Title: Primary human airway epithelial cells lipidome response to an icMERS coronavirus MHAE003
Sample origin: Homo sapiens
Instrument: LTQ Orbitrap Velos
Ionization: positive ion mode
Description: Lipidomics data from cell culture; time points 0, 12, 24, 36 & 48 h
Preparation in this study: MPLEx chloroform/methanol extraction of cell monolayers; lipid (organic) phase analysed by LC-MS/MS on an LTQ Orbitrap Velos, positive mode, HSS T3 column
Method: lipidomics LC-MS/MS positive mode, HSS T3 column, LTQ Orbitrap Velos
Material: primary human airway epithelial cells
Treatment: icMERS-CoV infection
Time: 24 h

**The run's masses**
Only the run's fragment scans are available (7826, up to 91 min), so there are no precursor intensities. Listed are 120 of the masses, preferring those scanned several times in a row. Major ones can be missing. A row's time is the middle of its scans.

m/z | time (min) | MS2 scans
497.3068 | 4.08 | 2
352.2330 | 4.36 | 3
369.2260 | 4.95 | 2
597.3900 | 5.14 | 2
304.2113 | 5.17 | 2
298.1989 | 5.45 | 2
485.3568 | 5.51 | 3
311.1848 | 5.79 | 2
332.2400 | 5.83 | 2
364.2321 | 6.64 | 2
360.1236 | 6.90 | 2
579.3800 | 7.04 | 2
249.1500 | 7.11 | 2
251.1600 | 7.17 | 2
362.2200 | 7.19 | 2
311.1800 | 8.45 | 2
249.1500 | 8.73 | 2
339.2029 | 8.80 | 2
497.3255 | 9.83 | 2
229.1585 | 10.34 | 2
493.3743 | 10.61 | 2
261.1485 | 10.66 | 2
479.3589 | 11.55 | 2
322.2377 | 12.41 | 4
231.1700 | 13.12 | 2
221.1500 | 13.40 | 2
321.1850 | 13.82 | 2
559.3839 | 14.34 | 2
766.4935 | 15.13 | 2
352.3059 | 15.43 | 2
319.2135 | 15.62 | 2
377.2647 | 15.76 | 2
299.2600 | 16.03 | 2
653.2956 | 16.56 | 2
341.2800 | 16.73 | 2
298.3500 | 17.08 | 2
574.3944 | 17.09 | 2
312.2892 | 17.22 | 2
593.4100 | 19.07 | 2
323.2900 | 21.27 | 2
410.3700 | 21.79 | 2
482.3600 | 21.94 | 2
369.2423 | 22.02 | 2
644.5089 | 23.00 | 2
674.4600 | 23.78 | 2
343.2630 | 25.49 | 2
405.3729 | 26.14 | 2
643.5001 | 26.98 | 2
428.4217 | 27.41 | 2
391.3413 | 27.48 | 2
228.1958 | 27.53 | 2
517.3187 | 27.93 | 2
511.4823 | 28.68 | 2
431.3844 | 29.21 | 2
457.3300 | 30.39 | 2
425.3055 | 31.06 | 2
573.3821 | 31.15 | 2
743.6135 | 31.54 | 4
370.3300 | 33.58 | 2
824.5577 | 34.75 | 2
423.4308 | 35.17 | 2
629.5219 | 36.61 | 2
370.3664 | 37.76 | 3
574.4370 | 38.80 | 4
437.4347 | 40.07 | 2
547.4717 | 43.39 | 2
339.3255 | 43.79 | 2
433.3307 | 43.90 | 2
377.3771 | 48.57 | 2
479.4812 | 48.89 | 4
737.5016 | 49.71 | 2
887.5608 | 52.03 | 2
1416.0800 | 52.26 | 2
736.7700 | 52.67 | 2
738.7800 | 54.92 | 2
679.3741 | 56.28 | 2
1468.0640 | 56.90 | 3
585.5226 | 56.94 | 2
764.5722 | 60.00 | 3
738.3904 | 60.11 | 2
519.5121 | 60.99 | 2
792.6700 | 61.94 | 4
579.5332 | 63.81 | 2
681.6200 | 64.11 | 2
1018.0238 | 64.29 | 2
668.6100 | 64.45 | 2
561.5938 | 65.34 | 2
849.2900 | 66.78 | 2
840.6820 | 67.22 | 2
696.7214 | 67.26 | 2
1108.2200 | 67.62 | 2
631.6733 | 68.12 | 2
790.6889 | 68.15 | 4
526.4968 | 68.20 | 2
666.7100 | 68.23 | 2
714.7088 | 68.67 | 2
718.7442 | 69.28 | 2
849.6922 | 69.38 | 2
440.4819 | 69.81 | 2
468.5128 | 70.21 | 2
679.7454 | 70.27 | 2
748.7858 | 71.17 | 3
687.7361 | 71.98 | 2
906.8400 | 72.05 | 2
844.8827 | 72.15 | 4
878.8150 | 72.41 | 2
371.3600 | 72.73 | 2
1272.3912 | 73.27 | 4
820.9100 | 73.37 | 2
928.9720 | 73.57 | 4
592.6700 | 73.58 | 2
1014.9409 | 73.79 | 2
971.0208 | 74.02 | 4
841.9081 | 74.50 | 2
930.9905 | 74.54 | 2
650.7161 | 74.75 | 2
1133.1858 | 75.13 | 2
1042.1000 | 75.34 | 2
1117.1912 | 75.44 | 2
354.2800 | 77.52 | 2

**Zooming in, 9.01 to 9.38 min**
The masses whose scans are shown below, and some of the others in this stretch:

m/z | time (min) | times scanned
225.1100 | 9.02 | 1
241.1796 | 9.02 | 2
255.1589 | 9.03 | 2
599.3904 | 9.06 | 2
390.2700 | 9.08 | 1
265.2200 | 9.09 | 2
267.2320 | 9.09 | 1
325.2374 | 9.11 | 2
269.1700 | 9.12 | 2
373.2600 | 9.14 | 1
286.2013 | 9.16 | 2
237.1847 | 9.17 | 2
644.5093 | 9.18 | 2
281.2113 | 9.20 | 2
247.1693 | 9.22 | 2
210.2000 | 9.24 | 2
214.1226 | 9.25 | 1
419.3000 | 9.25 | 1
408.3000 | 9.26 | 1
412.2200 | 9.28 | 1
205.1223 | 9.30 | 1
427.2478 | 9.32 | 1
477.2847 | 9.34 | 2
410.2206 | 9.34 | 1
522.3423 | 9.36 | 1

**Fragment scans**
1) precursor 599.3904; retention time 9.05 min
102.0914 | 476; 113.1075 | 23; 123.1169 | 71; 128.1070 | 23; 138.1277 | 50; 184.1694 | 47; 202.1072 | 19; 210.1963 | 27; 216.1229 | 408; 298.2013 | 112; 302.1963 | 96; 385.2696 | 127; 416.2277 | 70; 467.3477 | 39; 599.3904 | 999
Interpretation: By mass alone: 138.1277 C9H16N+, 123.1169 C9H15+.

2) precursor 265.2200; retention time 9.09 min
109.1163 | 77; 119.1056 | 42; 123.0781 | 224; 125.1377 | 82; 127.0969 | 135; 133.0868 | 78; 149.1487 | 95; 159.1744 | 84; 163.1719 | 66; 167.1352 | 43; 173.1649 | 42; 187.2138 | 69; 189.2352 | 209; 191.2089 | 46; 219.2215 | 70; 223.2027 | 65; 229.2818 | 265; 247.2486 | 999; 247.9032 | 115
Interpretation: By mass alone: 159.1744 C10H23O+.

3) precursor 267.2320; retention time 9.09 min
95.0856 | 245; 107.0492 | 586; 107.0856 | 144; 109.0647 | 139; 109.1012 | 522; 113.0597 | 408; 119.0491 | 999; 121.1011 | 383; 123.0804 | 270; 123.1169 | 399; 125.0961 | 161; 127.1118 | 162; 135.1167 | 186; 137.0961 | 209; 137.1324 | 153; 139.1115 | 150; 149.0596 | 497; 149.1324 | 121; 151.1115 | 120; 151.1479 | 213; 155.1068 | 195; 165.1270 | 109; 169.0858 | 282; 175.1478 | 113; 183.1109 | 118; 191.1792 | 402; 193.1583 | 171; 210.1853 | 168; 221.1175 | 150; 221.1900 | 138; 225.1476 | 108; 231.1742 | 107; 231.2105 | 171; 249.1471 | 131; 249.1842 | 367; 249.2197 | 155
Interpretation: C17H31O2+; most likely C17H30O2 as [M+H]+. No structure assigned.
Peak assignments:
- 95.0856: C7H11+
- 107.0492: C7H7O+
- 107.0856: C8H11+
- 109.0647: C7H9O+
- 109.1012: C8H13+
- 113.0597: C6H9O2+
- 121.1011: C9H13+
- 123.0804: C8H11O+
- 123.1169: C9H15+
- 125.0961: C8H13O+
- 127.1118: C8H15O+
- 135.1167: C10H15+
- 137.0961: C9H13O+
- 137.1324: C10H17+
- 139.1115: C9H15O+
- 149.1324: C11H17+
- 151.1115: C10H15O+
- 151.1479: C11H19+
- 155.1068: C9H15O2+
- 165.1270: C11H17O+
- 191.1792: C14H23+ (loss of C3H8O2)
- 193.1583: C13H21O+ (loss of C4H10O)
- 221.1900: C15H25O+ (loss of C2H6O)
- 231.2105: C17H27+ (loss of 2 H2O)

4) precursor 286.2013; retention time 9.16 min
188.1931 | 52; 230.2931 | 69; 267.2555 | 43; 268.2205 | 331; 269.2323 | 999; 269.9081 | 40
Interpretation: Tentative composition C15H28NO4+. A better scan would help confirm this. Much of the strong signal is not assigned to this ion.

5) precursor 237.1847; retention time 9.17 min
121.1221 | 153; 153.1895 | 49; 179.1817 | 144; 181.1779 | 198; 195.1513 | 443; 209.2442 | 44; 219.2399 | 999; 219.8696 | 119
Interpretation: Tentative composition C15H25O2+. A better scan would help confirm this. Much of the strong signal is not assigned to this ion.

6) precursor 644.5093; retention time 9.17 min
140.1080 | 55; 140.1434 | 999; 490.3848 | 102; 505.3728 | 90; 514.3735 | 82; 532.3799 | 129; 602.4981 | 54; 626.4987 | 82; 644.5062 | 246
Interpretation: Candidate ion formulas, none certain: C36H70NO8+, score 0.79. Top candidate: [M+H]+ of C36H69NO8. Under C36H70NO8+: fragments: 626.4987 C36H68NO7+, 602.4981 C34H68NO7+, 514.3735 C28H52NO7+, 505.3728 C27H53O8+, 140.1434 C9H18N+.

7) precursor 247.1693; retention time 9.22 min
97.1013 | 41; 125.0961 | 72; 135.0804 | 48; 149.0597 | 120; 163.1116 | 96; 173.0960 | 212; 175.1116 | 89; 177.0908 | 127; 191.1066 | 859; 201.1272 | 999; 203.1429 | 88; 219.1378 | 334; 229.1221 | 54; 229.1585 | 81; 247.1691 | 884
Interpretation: C16H23O2+; most likely C16H22O2 as [M+H]+. No structure assigned.
Peak assignments:
- 97.1013: C7H13+
- 125.0961: C8H13O+
- 135.0804: C9H11O+
- 149.0597: C9H9O2+ (loss of C7H14)
- 163.1116: C11H15O+ (loss of C5H8O)
- 173.0960: C12H13O+ (loss of C4H10O)
- 175.1116: C12H15O+ (loss of C4H8O)
- 177.0908: C11H13O2+ (loss of C5H10)
- 191.1066: C12H15O2+ (loss of C4H8)
- 201.1272: C14H17O+ (loss of C2H6O)
- 203.1429: C14H19O+ (loss of C2H4O)
- 219.1378: C14H19O2+ (loss of C2H4)
- 229.1585: C16H21O+ (loss of H2O)
- 247.1691: precursor

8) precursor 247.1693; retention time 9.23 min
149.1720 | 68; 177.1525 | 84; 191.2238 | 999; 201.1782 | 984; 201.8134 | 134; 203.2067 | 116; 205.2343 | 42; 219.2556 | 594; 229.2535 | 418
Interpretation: Composition C16H23O2+; not identified further. A better scan would help confirm this. Much of the strong signal is not assigned to this ion.

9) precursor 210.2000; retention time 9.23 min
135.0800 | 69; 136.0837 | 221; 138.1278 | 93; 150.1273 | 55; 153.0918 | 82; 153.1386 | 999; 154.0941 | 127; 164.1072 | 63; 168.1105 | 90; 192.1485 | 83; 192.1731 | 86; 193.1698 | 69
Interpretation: Unassigned.

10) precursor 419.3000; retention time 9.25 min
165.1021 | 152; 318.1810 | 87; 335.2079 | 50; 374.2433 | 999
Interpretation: Precursor loses C2H7N to 374.2433. Candidate ion formulas, none certain: C23H39N4O3+, score 0.32.

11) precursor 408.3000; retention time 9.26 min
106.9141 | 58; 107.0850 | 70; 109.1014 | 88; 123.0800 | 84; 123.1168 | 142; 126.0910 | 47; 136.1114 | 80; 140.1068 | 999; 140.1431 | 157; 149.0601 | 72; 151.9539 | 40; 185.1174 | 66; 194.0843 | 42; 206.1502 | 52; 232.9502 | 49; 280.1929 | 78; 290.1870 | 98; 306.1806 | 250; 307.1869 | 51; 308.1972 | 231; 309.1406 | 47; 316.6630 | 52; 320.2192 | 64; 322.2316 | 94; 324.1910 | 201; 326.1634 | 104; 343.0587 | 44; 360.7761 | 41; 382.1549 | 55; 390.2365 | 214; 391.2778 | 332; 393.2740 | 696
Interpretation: By mass alone: 140.1431 C9H18N+, 136.1114 C9H14N+, 123.1168 C9H15+, 109.1014 C8H13+, 107.0850 C8H11+.

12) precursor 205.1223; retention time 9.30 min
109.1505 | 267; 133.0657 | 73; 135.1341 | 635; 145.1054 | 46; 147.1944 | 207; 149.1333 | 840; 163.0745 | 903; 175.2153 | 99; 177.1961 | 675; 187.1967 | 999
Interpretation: Tentative composition C13H17O2+. A better scan would help confirm this. Much of the strong signal is not assigned to this ion.

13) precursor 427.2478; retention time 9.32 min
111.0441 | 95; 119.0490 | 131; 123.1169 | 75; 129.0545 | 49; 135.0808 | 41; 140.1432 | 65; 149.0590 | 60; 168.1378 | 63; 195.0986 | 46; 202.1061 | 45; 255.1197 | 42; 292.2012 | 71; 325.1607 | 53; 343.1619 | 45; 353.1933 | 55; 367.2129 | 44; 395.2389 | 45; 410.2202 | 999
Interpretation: By mass alone: 140.1432 C9H18N+, 123.1169 C9H15+.

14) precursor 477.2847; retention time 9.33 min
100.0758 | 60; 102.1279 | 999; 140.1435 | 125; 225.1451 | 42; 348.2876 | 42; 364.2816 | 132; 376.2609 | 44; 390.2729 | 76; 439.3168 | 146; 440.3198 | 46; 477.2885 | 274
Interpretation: Tentative composition C28H37N4O3+.
Peak assignments:
- 100.0758: C5H10NO+
- 102.1279: C6H16N+
- 140.1435: C9H18N+
- 477.2885: precursor

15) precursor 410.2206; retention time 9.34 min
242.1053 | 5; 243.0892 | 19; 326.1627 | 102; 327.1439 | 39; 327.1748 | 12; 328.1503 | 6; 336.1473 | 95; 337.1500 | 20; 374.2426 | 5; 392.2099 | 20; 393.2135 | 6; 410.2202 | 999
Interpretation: Tentative composition C21H33ClN3O3+.
Peak assignments:
- 242.1053: C11H17ClN3O+
- 243.0892: C11H16ClN2O2+
- 326.1627: C16H25ClN3O2+ (loss of C5H8O)
- 336.1473: C17H23ClN3O2+ (loss of C4H10O)
- 374.2426: C21H32N3O3+ (loss of HCl)
- 392.2099: C21H31ClN3O2+ (loss of H2O)
- 410.2202: precursor

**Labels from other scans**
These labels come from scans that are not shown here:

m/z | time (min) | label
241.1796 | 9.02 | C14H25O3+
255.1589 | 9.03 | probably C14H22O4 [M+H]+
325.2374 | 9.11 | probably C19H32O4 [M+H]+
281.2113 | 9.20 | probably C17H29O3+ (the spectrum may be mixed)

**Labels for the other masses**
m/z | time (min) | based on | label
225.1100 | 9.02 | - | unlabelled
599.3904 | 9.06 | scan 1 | unlabelled
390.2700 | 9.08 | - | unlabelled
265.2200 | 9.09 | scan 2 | unlabelled
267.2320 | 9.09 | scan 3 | probably C17H30O2 [M+H]+
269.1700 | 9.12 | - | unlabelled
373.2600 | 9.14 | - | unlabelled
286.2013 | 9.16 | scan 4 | tentatively C15H28NO4+ (the spectrum may be mixed)
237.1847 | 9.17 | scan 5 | tentatively C15H25O2+ (the spectrum may be mixed)
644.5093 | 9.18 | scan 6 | unlabelled
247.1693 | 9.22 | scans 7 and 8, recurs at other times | probably C16H22O2 [M+H]+ (perhaps background, or a peak's tail)
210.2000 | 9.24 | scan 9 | unlabelled
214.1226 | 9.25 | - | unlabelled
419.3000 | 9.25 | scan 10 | unlabelled
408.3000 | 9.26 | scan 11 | unlabelled
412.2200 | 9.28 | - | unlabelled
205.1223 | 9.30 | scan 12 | tentatively C13H17O2+ (the spectrum may be mixed)
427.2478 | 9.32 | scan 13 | unlabelled
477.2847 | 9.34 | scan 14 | tentatively C28H37N4O3+
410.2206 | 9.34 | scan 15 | tentatively C21H33ClN3O3+
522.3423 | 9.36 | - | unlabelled